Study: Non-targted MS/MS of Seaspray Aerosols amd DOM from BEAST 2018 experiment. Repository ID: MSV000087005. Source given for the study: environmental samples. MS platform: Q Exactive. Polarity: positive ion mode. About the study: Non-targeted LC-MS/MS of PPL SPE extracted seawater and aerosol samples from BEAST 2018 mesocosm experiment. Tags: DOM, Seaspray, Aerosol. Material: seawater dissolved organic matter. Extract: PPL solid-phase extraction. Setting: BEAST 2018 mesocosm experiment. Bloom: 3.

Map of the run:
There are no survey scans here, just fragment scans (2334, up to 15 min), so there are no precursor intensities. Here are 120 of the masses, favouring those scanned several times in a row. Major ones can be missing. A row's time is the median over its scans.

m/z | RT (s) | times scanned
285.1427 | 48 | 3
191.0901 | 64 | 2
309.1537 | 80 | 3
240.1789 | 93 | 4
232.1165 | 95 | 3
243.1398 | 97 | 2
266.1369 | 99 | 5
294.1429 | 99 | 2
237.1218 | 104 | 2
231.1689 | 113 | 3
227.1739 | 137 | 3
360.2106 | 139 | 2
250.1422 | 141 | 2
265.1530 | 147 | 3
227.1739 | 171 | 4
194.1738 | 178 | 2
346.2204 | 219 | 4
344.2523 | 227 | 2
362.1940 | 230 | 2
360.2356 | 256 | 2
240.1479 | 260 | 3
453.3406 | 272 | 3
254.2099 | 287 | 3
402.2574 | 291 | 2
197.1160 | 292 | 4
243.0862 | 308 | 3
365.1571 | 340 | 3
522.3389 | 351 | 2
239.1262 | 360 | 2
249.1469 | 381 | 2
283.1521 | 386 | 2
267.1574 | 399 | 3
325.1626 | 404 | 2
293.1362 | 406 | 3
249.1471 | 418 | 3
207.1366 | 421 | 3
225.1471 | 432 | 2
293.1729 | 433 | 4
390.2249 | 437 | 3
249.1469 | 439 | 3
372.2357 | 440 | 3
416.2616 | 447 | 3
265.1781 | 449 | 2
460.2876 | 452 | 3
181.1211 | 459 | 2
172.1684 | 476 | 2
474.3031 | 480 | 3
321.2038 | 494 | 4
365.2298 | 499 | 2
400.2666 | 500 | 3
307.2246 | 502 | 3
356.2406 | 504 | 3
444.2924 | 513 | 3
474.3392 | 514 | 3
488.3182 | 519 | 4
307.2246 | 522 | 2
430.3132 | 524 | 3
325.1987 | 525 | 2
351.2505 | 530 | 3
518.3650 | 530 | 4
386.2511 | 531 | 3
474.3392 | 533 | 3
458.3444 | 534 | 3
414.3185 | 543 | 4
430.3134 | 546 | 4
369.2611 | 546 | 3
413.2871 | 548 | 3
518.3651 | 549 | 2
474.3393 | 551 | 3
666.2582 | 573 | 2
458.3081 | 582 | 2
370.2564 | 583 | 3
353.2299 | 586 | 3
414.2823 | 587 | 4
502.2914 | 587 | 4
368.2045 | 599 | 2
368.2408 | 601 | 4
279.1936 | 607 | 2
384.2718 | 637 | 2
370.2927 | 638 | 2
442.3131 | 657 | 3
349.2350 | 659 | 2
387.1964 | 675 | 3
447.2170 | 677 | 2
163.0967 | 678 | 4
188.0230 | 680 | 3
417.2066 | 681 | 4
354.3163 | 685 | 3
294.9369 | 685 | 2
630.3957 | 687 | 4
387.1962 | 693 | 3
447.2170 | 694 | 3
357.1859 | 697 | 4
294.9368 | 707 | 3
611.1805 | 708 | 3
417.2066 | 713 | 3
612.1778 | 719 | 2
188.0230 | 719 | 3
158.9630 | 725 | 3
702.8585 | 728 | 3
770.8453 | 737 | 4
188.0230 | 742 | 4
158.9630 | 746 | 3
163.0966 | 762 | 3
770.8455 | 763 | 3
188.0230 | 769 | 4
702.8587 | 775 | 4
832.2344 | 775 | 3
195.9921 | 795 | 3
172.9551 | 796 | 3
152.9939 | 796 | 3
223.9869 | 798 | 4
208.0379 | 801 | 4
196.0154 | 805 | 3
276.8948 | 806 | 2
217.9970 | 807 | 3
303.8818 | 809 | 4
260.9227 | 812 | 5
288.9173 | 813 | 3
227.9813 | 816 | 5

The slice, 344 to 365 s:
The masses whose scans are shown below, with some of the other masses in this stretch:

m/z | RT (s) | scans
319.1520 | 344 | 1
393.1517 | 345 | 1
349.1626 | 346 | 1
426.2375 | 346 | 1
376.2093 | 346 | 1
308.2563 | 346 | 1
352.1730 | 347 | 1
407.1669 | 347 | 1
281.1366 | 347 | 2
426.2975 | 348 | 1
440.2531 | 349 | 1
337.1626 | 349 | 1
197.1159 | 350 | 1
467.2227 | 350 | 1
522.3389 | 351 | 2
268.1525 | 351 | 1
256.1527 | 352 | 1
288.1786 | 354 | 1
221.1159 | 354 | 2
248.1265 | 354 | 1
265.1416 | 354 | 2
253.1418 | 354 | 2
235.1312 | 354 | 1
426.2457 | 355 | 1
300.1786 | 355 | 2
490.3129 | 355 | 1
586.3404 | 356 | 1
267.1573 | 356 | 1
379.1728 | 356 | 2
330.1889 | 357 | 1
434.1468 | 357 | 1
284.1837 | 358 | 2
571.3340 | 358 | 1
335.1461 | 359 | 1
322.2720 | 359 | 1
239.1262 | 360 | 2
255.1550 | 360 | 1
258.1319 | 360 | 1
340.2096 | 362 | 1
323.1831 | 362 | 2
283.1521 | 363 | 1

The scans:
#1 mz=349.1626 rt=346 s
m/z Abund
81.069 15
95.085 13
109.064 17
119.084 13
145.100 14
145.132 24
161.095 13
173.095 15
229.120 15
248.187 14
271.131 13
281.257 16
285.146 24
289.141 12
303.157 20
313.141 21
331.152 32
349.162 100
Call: Ion C19H25O6+, likely [M+H]+ of C19H24O6; structure open.
Peaks:
- m/z 349.162 C19H25O6+ precursor
- m/z 331.152 C19H23O5+ (H2O lost)
- m/z 313.141 C19H21O4+ (2 H2O lost)
- m/z 303.157 C18H23O4+ (CH2O2 lost)
- m/z 289.141 C17H21O4+ (C2H4O2 lost)
- m/z 285.146 C18H21O3+ (CH2O2 + H2O lost)
- m/z 271.131 C17H19O3+ (C2H6O3 lost)
- m/z 229.120 C15H17O2+
- m/z 173.095 C12H13O+
- m/z 161.095 C11H13O+
- m/z 145.100 C11H13+
- m/z 119.084 C9H11+
- m/z 109.064 C7H9O+
- m/z 95.085 C7H11+
- m/z 81.069 C6H9+

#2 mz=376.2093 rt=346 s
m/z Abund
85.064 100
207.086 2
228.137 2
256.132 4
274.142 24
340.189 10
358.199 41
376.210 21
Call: Ion formula C21H30NO5+; adduct and structure open.
Peaks:
- m/z 376.210 C21H30NO5+ precursor
- m/z 358.199 C21H28NO4+ (H2O lost)
- m/z 340.189 C21H26NO3+ (2 H2O lost)
- m/z 274.142 C16H20NO3+
- m/z 85.064 C5H9O+

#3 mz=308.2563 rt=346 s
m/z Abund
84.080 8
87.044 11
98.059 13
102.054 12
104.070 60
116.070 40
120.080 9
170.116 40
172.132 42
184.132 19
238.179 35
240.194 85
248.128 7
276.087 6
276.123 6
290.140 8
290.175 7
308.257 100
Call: Ion formula C19H34NO2+; adduct and structure open.
Peaks:
- m/z 308.257 C19H34NO2+ precursor
- m/z 240.194 C14H26NO2+ (C5H8 lost)
- m/z 238.179 C14H24NO2+ (C5H10 lost)
- m/z 184.132 C10H18NO2+
- m/z 172.132 C9H18NO2+
- m/z 170.116 C9H16NO2+
- m/z 120.080 C8H10N+
- m/z 116.070 C5H10NO2+
- m/z 104.070 C4H10NO2+
- m/z 102.054 C4H8NO2+
- m/z 98.059 C5H8NO+
- m/z 87.044 C4H7O2+
- m/z 84.080 C5H10N+

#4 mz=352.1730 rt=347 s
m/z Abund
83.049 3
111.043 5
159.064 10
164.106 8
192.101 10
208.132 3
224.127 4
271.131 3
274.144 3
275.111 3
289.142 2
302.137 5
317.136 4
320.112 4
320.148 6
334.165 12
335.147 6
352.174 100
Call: Best ion formula, uncertain: C18H26NO6+.
Peaks:
- m/z 352.174 C18H26NO6+ precursor
- m/z 335.147 C18H23O6+ (NH3 lost)
- m/z 320.148 C17H22NO5+ (CH4O lost)
- m/z 317.136 C18H21O5+ (H2O + NH3 lost)
- m/z 302.137 C17H20NO4+
- m/z 289.142 C17H21O4+ (CH5NO2 lost)
- m/z 271.131 C17H19O3+
- m/z 224.127 C12H18NO3+
- m/z 208.132 C12H18NO2+
- m/z 192.101 C11H14NO2+
- m/z 164.106 C10H14NO+
- m/z 159.064 C7H11O4+
- m/z 111.043 C6H7O2+
- m/z 83.049 C5H7O+

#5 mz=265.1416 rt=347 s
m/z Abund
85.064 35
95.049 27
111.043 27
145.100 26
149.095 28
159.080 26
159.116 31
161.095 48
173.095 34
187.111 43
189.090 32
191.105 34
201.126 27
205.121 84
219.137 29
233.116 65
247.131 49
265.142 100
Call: Ion formula C15H21O4+; adduct and structure open.
Peaks:
- m/z 265.142 C15H21O4+ precursor
- m/z 247.131 C15H19O3+ (H2O lost)
- m/z 233.116 C14H17O3+ (CH4O lost)
- m/z 219.137 C14H19O2+ (CH2O2 lost)
- m/z 205.121 C13H17O2+ (C2H4O2 lost)
- m/z 201.126 C14H17O+ (CH2O2 + H2O lost)
- m/z 191.105 C12H15O2+ (C3H6O2 lost)
- m/z 189.090 C12H13O2+ (C3H8O2 lost)
- m/z 187.111 C13H15O+ (C2H6O3 lost)
- m/z 173.095 C12H13O+ (C3H8O3 lost)
- m/z 161.095 C11H13O+
- m/z 159.116 C12H15+
- m/z 159.080 C11H11O+
- m/z 149.095 C10H13O+
- m/z 145.100 C11H13+
- m/z 111.043 C6H7O2+
- m/z 95.049 C6H7O+
- m/z 85.064 C5H9O+

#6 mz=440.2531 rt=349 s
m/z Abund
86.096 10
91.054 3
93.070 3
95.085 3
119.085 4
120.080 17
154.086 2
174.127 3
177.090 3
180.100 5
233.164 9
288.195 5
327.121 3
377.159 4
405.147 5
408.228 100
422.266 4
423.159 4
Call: Mass differences fit CH4O to 408.228. Formula candidates: C23H39NO5P+, score 0.56. If right, neutral C23H38NO5P, [M+H]+. Assuming C23H39NO5P+: fragments: 408.228 C22H35NO4P+, 288.195 C18H26NO2+, 180.100 C10H14NO2+, 120.080 C8H10N+, 86.096 C5H12N+.

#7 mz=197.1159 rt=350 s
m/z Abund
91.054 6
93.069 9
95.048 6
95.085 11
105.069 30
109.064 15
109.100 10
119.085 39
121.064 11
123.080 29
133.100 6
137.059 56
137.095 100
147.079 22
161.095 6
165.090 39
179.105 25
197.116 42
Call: Ion formula C11H17O3+; adduct and structure open.
Peaks:
- m/z 197.116 C11H17O3+ precursor
- m/z 179.105 C11H15O2+ (H2O lost)
- m/z 165.090 C10H13O2+ (CH4O lost)
- m/z 161.095 C11H13O+ (2 H2O lost)
- m/z 147.079 C10H11O+
- m/z 137.095 C9H13O+ (C2H4O2 lost)
- m/z 137.059 C8H9O2+ (C3H8O lost)
- m/z 133.100 C10H13+ (CH2O2 + H2O lost)
- m/z 123.080 C8H11O+ (C3H6O2 lost)
- m/z 121.064 C8H9O+ (C3H8O2 lost)
- m/z 119.085 C9H11+ (C2H6O3 lost)
- m/z 109.100 C8H13+ (C3H4O3 lost)
- m/z 109.064 C7H9O+ (C4H8O2 lost)
- m/z 105.069 C8H9+ (C3H8O3 lost)
- m/z 95.085 C7H11+
- m/z 95.048 C6H7O+
- m/z 93.069 C7H9+
- m/z 91.054 C7H7+

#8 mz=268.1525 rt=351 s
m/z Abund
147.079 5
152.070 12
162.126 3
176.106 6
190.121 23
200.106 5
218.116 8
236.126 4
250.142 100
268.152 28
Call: Ion formula C14H22NO4+; adduct and structure open.
Peaks:
- m/z 268.152 C14H22NO4+ precursor
- m/z 250.142 C14H20NO3+ (H2O lost)
- m/z 236.126 C13H18NO3+ (CH4O lost)
- m/z 218.116 C13H16NO2+
- m/z 200.106 C13H14NO+
- m/z 190.121 C12H16NO+ (C2H6O3 lost)
- m/z 176.106 C11H14NO+ (C3H8O3 lost)
- m/z 152.070 C8H10NO2+
- m/z 147.079 C10H11O+

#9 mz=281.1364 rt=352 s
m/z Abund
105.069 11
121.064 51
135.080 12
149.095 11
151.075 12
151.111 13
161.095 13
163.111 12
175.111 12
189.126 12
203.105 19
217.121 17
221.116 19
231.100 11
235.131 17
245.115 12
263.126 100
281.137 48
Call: Ion formula C15H21O5+; adduct and structure open.
Peaks:
- m/z 281.137 C15H21O5+ precursor
- m/z 263.126 C15H19O4+ (H2O lost)
- m/z 245.115 C15H17O3+ (2 H2O lost)
- m/z 235.131 C14H19O3+ (CH2O2 lost)
- m/z 231.100 C14H15O3+
- m/z 221.116 C13H17O3+ (C2H4O2 lost)
- m/z 217.121 C14H17O2+ (CH2O2 + H2O lost)
- m/z 203.105 C13H15O2+ (C2H6O3 lost)
- m/z 189.126 C13H17O+ (C2H4O4 lost)
- m/z 175.111 C12H15O+
- m/z 163.111 C11H15O+
- m/z 161.095 C11H13O+
- m/z 151.111 C10H15O+
- m/z 151.075 C9H11O2+
- m/z 149.095 C10H13O+
- m/z 135.080 C9H11O+
- m/z 121.064 C8H9O+
- m/z 105.069 C8H9+

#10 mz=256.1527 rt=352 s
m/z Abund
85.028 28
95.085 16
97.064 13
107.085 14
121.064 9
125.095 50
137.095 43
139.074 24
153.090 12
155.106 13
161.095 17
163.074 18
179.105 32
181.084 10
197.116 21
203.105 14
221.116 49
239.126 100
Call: Ion formula C13H22NO4+; adduct and structure open.
Peaks:
- m/z 239.126 C13H19O4+ (NH3 lost)
- m/z 221.116 C13H17O3+ (H2O + NH3 lost)
- m/z 203.105 C13H15O2+ (2 H2O + NH3 lost)
- m/z 197.116 C11H17O3+ (C2H5NO lost)
- m/z 181.084 C10H13O3+ (C3H9NO lost)
- m/z 179.105 C11H15O2+ (C2H7NO2 lost)
- m/z 163.074 C10H11O2+
- m/z 161.095 C11H13O+
- m/z 155.106 C9H15O2+
- m/z 153.090 C9H13O2+
- m/z 139.074 C8H11O2+
- m/z 137.095 C9H13O+
- m/z 125.095 C8H13O+
- m/z 121.064 C8H9O+
- m/z 107.085 C8H11+
- m/z 97.064 C6H9O+
- m/z 95.085 C7H11+
- m/z 85.028 C4H5O2+

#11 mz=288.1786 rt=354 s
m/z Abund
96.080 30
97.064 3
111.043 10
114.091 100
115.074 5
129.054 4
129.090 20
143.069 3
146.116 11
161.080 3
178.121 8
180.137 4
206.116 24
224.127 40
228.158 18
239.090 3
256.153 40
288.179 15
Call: Ion C14H26NO5+, likely [M+H]+ of C14H25NO5; structure open. Class: Fatty Acyls.
Peaks:
- m/z 288.179 C14H26NO5+ precursor
- m/z 256.153 C13H22NO4+ (CH4O lost)
- m/z 228.158 C12H22NO3+ (C2H4O2 lost)
- m/z 224.127 C12H18NO3+
- m/z 206.116 C12H16NO2+
- m/z 180.137 C11H18NO+
- m/z 178.121 C11H16NO+
- m/z 146.116 C7H16NO2+
- m/z 129.090 C7H13O2+
- m/z 129.054 C6H9O3+
- m/z 115.074 C6H11O2+
- m/z 114.091 C6H12NO+
- m/z 111.043 C6H7O2+
- m/z 96.080 C6H10N+
Ranked candidates for C14H25NO5 [M+H]+:
- COC(=O)CCCCCNC(=O)CCCCCC(=O)O (in silico): 0.10
- COC(=O)CCCCCNC(=O)CCCCC(=O)OC (in silico): 0.05
- none of these: 0.85

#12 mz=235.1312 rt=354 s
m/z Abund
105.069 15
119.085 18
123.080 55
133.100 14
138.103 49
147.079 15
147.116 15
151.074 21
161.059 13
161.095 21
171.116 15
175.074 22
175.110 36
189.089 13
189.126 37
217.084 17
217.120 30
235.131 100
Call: Ion formula C14H19O3+; adduct and structure open.
Peaks:
- m/z 235.131 C14H19O3+ precursor
- m/z 217.120 C14H17O2+ (H2O lost)
- m/z 189.126 C13H17O+ (CH2O2 lost)
- m/z 189.089 C12H13O2+ (C2H6O lost)
- m/z 175.110 C12H15O+ (C2H4O2 lost)
- m/z 175.074 C11H11O2+ (C3H8O lost)
- m/z 171.116 C13H15+ (CH2O2 + H2O lost)
- m/z 161.095 C11H13O+ (C3H6O2 lost)
- m/z 161.059 C10H9O2+ (C4H10O lost)
- m/z 151.074 C9H11O2+ (C5H8O lost)
- m/z 147.116 C11H15+ (C3H4O3 lost)
- m/z 147.079 C10H11O+ (C4H8O2 lost)
- m/z 133.100 C10H13+
- m/z 123.080 C8H11O+
- m/z 119.085 C9H11+
- m/z 105.069 C8H9+

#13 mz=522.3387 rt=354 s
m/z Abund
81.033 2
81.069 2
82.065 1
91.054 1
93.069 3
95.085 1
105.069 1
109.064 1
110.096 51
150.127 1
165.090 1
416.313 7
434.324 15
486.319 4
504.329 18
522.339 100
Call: Ion formula C29H48NO7+; adduct and structure open.
Peaks:
- m/z 522.339 C29H48NO7+ precursor
- m/z 504.329 C29H46NO6+ (H2O lost)
- m/z 486.319 C29H44NO5+ (2 H2O lost)
- m/z 434.324 C26H44NO4+ (C3H4O3 lost)
- m/z 416.313 C26H42NO3+
- m/z 110.096 C7H12N+
- m/z 93.069 C7H9+

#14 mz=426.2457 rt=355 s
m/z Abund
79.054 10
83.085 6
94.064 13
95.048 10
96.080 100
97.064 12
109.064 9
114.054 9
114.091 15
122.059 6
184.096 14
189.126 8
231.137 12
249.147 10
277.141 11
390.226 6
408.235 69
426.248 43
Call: Ion formula C22H36NO7+; adduct and structure open.
Peaks:
- m/z 426.248 C22H36NO7+ precursor
- m/z 408.235 C22H34NO6+ (H2O lost)
- m/z 277.141 C16H21O4+
- m/z 249.147 C15H21O3+
- m/z 231.137 C15H19O2+
- m/z 189.126 C13H17O+
- m/z 184.096 C9H14NO3+
- m/z 122.059 C7H8NO+
- m/z 114.091 C6H12NO+
- m/z 114.054 C5H8NO2+
- m/z 109.064 C7H9O+
- m/z 97.064 C6H9O+
- m/z 96.080 C6H10N+
- m/z 95.048 C6H7O+
- m/z 94.064 C6H8N+
- m/z 83.085 C6H11+
- m/z 79.054 C6H7+

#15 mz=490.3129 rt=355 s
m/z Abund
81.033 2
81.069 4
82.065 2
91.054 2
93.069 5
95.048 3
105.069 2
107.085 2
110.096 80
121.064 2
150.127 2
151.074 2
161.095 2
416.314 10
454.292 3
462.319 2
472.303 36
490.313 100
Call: Ion formula C28H44NO6+; adduct and structure open.
Peaks:
- m/z 490.313 C28H44NO6+ precursor
- m/z 472.303 C28H42NO5+ (H2O lost)
- m/z 454.292 C28H40NO4+ (2 H2O lost)
- m/z 416.314 C26H42NO3+ (C2H2O3 lost)
- m/z 110.096 C7H12N+
- m/z 95.048 C6H7O+
- m/z 93.069 C7H9+
- m/z 81.069 C6H9+

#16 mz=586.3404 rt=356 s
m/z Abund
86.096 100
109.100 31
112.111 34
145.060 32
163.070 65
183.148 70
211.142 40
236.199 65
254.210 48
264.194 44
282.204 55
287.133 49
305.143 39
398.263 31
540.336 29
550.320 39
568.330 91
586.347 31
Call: Ion C27H48N5O9+, likely [M+H]+ of C27H47N5O9; structure open. Class: Peptidomimetics.
Peaks:
- m/z 586.347 C27H48N5O9+ precursor
- m/z 568.330 C27H46N5O8+ (H2O lost)
- m/z 550.320 C27H44N5O7+ (2 H2O lost)
- m/z 540.336 C26H46N5O7+ (CH2O2 lost)
- m/z 398.263 C20H36N3O5+
- m/z 305.143 C11H21N4O6+
- m/z 287.133 C11H19N4O5+
- m/z 282.204 C16H28NO3+
- m/z 264.194 C16H26NO2+
- m/z 254.210 C15H28NO2+
- m/z 236.199 C15H26NO+
- m/z 211.142 C11H19N2O2+
- m/z 183.148 C10H19N2O+
- m/z 163.070 C5H11N2O4+
- m/z 145.060 C5H9N2O3+
- m/z 112.111 C7H14N+
- m/z 109.100 C8H13+
- m/z 86.096 C5H12N+

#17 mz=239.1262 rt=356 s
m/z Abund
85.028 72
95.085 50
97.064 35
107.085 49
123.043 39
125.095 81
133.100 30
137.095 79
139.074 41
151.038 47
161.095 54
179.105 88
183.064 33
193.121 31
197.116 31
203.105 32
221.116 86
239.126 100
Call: Ion C13H19O4+, likely [M+H]+ of C13H18O4; structure open.
Peaks:
- m/z 239.126 C13H19O4+ precursor
- m/z 221.116 C13H17O3+ (H2O lost)
- m/z 203.105 C13H15O2+ (2 H2O lost)
- m/z 197.116 C11H17O3+ (C2H2O lost)
- m/z 193.121 C12H17O2+ (CH2O2 lost)
- m/z 183.064 C9H11O4+ (C4H8 lost)
- m/z 179.105 C11H15O2+ (C2H4O2 lost)
- m/z 161.095 C11H13O+ (C2H6O3 lost)
- m/z 151.038 C8H7O3+ (C5H12O lost)
- m/z 139.074 C8H11O2+
- m/z 137.095 C9H13O+
- m/z 133.100 C10H13+
- m/z 125.095 C8H13O+
- m/z 123.043 C7H7O2+
- m/z 107.085 C8H11+
- m/z 97.064 C6H9O+
- m/z 95.085 C7H11+
- m/z 85.028 C4H5O2+

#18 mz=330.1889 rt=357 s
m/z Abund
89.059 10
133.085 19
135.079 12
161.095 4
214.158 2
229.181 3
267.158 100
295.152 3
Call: Ion formula C16H28NO6+; adduct and structure open.
Peaks:
- m/z 267.158 C15H23O4+ (CH5NO2 lost)
- m/z 161.095 C11H13O+
- m/z 135.079 C9H11O+
- m/z 133.085 C6H13O3+
- m/z 89.059 C4H9O2+

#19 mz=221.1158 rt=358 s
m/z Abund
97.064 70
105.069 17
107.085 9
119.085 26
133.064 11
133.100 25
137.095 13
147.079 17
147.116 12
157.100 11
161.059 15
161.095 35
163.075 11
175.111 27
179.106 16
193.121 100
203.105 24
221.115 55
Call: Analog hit: artemisinin | CC1CCC2C(C)C(=O)OC3OC4(C)CCC1C32OO4 | [M+H-2H2O]+ | delta -26.0157 | -C2H2. Ion formula C13H17O3+. The scaffold is a hypothesis.
Peaks:
- m/z 221.115 C13H17O3+ precursor
- m/z 203.105 C13H15O2+ (H2O lost)
- m/z 193.121 C12H17O2+ (CO lost)
- m/z 179.106 C11H15O2+ (C2H2O lost)
- m/z 175.111 C12H15O+ (CH2O2 lost)
- m/z 163.075 C10H11O2+ (C3H6O lost)
- m/z 161.095 C11H13O+ (C2H4O2 lost)
- m/z 157.100 C12H13+ (CH2O2 + H2O lost)
- m/z 147.116 C11H15+ (C2H2O3 lost)
- m/z 147.079 C10H11O+ (C3H6O2 lost)
- m/z 133.100 C10H13+ (C3H4O3 lost)
- m/z 133.064 C9H9O+ (C4H8O2 lost)
- m/z 119.085 C9H11+
- m/z 107.085 C8H11+
- m/z 105.069 C8H9+
- m/z 97.064 C6H9O+

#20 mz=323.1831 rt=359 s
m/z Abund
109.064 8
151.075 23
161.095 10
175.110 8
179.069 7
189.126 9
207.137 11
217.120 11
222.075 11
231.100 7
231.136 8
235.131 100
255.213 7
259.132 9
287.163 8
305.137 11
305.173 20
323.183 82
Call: Ion formula C18H27O5+; adduct and structure open.
Peaks:
- m/z 323.183 C18H27O5+ precursor
- m/z 305.173 C18H25O4+ (H2O lost)
- m/z 287.163 C18H23O3+ (2 H2O lost)
- m/z 259.132 C16H19O3+
- m/z 235.131 C14H19O3+ (C4H8O2 lost)
- m/z 231.136 C15H19O2+ (C3H8O3 lost)
- m/z 217.120 C14H17O2+
- m/z 207.137 C13H19O2+
- m/z 189.126 C13H17O+
- m/z 179.069 C10H11O3+
- m/z 175.110 C12H15O+
- m/z 161.095 C11H13O+
- m/z 151.075 C9H11O2+
- m/z 109.064 C7H9O+

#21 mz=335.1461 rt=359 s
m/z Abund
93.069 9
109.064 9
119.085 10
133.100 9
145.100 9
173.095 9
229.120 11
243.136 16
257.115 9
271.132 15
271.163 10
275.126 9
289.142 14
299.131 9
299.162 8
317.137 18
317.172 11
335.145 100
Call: Ion formula C18H23O6+; adduct and structure open.
Peaks:
- m/z 335.145 C18H23O6+ precursor
- m/z 317.137 C18H21O5+ (H2O lost)
- m/z 289.142 C17H21O4+ (CH2O2 lost)
- m/z 275.126 C16H19O4+ (C2H4O2 lost)
- m/z 271.132 C17H19O3+ (CH2O2 + H2O lost)
- m/z 257.115 C16H17O3+ (C2H6O3 lost)
- m/z 243.136 C16H19O2+ (C2H4O4 lost)
- m/z 229.120 C15H17O2+
- m/z 173.095 C12H13O+
- m/z 145.100 C11H13+
- m/z 133.100 C10H13+
- m/z 119.085 C9H11+
- m/z 109.064 C7H9O+
- m/z 93.069 C7H9+

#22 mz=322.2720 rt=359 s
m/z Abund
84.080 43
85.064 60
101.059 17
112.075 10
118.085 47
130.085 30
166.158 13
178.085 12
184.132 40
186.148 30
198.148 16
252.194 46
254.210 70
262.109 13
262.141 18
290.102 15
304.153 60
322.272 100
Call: Ion formula C20H36NO2+; adduct and structure open.
Peaks:
- m/z 322.272 C20H36NO2+ precursor
- m/z 254.210 C15H28NO2+ (C5H8 lost)
- m/z 252.194 C15H26NO2+ (C5H10 lost)
- m/z 198.148 C11H20NO2+
- m/z 186.148 C10H20NO2+
- m/z 184.132 C10H18NO2+
- m/z 166.158 C11H20N+
- m/z 130.085 C6H12NO2+
- m/z 118.085 C5H12NO2+
- m/z 112.075 C6H10NO+
- m/z 101.059 C5H9O2+
- m/z 85.064 C5H9O+
- m/z 84.080 C5H10N+

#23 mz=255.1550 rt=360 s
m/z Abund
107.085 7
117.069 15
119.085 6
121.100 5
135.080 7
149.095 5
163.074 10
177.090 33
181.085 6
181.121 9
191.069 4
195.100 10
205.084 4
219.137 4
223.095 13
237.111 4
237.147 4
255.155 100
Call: No confident match or formula.

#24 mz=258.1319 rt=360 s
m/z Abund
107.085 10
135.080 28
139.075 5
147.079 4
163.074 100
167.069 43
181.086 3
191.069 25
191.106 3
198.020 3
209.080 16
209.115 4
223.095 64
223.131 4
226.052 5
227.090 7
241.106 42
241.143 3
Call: Ion C12H20NO5+, likely [M+NH4]+ of C12H16O5; structure open.
Peaks:
- m/z 241.106 C12H17O5+ (NH3 lost)
- m/z 227.090 C11H15O5+ (CH5N lost)
- m/z 223.095 C12H15O4+ (H2O + NH3 lost)
- m/z 209.080 C11H13O4+
- m/z 191.069 C11H11O3+
- m/z 167.069 C9H11O3+ (C3H9NO2 lost)
- m/z 163.074 C10H11O2+
- m/z 139.075 C8H11O2+
- m/z 135.080 C9H11O+
- m/z 107.085 C8H11+

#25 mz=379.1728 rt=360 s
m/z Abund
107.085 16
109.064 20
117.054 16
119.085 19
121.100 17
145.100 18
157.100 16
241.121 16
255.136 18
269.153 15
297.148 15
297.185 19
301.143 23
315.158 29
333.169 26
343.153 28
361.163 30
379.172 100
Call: Ion C20H27O7+, likely [M+H]+ of C20H26O7; structure open.
Peaks:
- m/z 379.172 C20H27O7+ precursor
- m/z 361.163 C20H25O6+ (H2O lost)
- m/z 269.153 C18H21O2+
- m/z 255.136 C17H19O2+
- m/z 241.121 C16H17O2+
- m/z 157.100 C12H13+
- m/z 145.100 C11H13+
- m/z 121.100 C9H13+
- m/z 119.085 C9H11+
- m/z 117.054 C5H9O3+
- m/z 109.064 C7H9O+
- m/z 107.085 C8H11+

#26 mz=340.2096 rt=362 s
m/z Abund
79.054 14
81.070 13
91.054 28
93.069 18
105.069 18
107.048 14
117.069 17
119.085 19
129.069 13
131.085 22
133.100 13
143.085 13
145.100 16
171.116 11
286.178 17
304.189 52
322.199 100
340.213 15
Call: Ion formula C18H30NO5+; adduct and structure open.
Peaks:
- m/z 340.213 C18H30NO5+ precursor
- m/z 322.199 C18H28NO4+ (H2O lost)
- m/z 304.189 C18H26NO3+ (2 H2O lost)
- m/z 286.178 C18H24NO2+ (3 H2O lost)
- m/z 171.116 C13H15+
- m/z 145.100 C11H13+
- m/z 143.085 C11H11+
- m/z 133.100 C10H13+
- m/z 131.085 C10H11+
- m/z 129.069 C10H9+
- m/z 119.085 C9H11+
- m/z 117.069 C9H9+
- m/z 107.048 C7H7O+
- m/z 105.069 C8H9+
- m/z 93.069 C7H9+
- m/z 91.054 C7H7+
- m/z 81.070 C6H9+
- m/z 79.054 C6H7+

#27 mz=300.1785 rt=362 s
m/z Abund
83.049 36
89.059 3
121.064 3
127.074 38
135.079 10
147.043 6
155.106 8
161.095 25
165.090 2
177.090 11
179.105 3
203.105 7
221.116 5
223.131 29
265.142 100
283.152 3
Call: Ion formula C15H26NO5+; adduct and structure open.
Peaks:
- m/z 265.142 C15H21O4+ (H2O + NH3 lost)
- m/z 223.131 C13H19O3+ (C2H7NO2 lost)
- m/z 221.116 C13H17O3+
- m/z 203.105 C13H15O2+
- m/z 161.095 C11H13O+
- m/z 155.106 C9H15O2+
- m/z 147.043 C9H7O2+
- m/z 135.079 C9H11O+
- m/z 127.074 C7H11O2+
- m/z 83.049 C5H7O+

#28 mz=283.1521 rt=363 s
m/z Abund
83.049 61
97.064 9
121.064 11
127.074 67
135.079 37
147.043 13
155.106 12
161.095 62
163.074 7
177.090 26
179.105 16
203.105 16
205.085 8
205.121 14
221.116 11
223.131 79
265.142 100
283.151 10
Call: Ion formula C15H23O5+; adduct and structure open.
Peaks:
- m/z 283.151 C15H23O5+ precursor
- m/z 265.142 C15H21O4+ (H2O lost)
- m/z 223.131 C13H19O3+ (C2H4O2 lost)
- m/z 221.116 C13H17O3+ (C2H6O2 lost)
- m/z 205.121 C13H17O2+ (C2H6O3 lost)
- m/z 205.085 C12H13O3+
- m/z 203.105 C13H15O2+
- m/z 179.105 C11H15O2+
- m/z 177.090 C11H13O2+
- m/z 163.074 C10H11O2+
- m/z 161.095 C11H13O+
- m/z 155.106 C9H15O2+
- m/z 147.043 C9H7O2+
- m/z 135.079 C9H11O+
- m/z 127.074 C7H11O2+
- m/z 121.064 C8H9O+
- m/z 97.064 C6H9O+
- m/z 83.049 C5H7O+

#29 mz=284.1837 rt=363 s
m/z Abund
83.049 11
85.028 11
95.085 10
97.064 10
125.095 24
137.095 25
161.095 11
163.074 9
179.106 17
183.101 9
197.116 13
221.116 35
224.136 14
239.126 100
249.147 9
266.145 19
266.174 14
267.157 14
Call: Formula only (level 4): ion C15H26NO4+; adduct uncertain.
Peaks:
- m/z 267.157 C15H23O4+ (NH3 lost)
- m/z 266.174 C15H24NO3+ (H2O lost)
- m/z 249.147 C15H21O3+ (H2O + NH3 lost)
- m/z 239.126 C13H19O4+ (C2H7N lost)
- m/z 221.116 C13H17O3+
- m/z 197.116 C11H17O3+ (C4H9NO lost)
- m/z 183.101 C10H15O3+
- m/z 179.106 C11H15O2+
- m/z 137.095 C9H13O+
- m/z 125.095 C8H13O+
- m/z 97.064 C6H9O+
- m/z 95.085 C7H11+
- m/z 85.028 C4H5O2+
- m/z 83.049 C5H7O+

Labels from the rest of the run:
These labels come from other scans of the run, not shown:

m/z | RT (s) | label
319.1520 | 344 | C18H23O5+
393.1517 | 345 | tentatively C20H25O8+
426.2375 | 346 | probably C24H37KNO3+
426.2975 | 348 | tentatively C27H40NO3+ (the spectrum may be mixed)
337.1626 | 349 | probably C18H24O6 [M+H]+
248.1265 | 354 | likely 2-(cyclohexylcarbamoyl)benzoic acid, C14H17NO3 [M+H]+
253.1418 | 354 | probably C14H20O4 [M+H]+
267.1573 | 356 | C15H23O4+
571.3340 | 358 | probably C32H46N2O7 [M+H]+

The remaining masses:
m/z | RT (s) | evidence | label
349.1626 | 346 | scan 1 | probably C19H24O6 [M+H]+
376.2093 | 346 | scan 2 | C21H30NO5+
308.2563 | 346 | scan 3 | C19H34NO2+
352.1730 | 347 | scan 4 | tentatively C18H26NO6+
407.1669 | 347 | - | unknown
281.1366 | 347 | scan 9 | C15H21O5+
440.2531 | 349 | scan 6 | unknown
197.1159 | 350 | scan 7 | C11H17O3+
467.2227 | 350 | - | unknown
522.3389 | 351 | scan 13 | C29H48NO7+
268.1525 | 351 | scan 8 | C14H22NO4+
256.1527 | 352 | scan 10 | C13H22NO4+
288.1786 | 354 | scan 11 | probably C14H25NO5 [M+H]+
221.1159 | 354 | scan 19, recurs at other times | C13H17O3+ (perhaps background, or a peak's tail)
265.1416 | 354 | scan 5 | C15H21O4+
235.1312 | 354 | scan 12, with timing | probably [M+H-H2O]+ of the molecule that gives 253.1418 (C14H20O4)
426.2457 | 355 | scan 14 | C22H36NO7+
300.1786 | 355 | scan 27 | C15H26NO5+
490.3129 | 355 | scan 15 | C28H44NO6+
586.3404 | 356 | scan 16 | probably C27H47N5O9 [M+H]+
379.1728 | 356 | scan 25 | probably C20H26O7 [M+H]+
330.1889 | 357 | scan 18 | C16H28NO6+
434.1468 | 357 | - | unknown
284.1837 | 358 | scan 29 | C15H26NO4+, in a PEG-type series, so probably a contaminant
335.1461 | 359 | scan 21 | C18H23O6+
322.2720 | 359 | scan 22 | C20H36NO2+
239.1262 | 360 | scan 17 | probably C13H18O4 [M+H]+
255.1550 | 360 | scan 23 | unknown
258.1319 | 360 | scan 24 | probably C12H16O5 [M+NH4]+
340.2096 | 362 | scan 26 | C18H30NO5+
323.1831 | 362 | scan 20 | C18H27O5+
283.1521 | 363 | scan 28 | C15H23O5+

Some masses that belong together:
- At 354 s, 2 masses probably come from one molecule, C14H20O4: 253.1418 [M+H]+ and 235.1312 [M+H-H2O]+.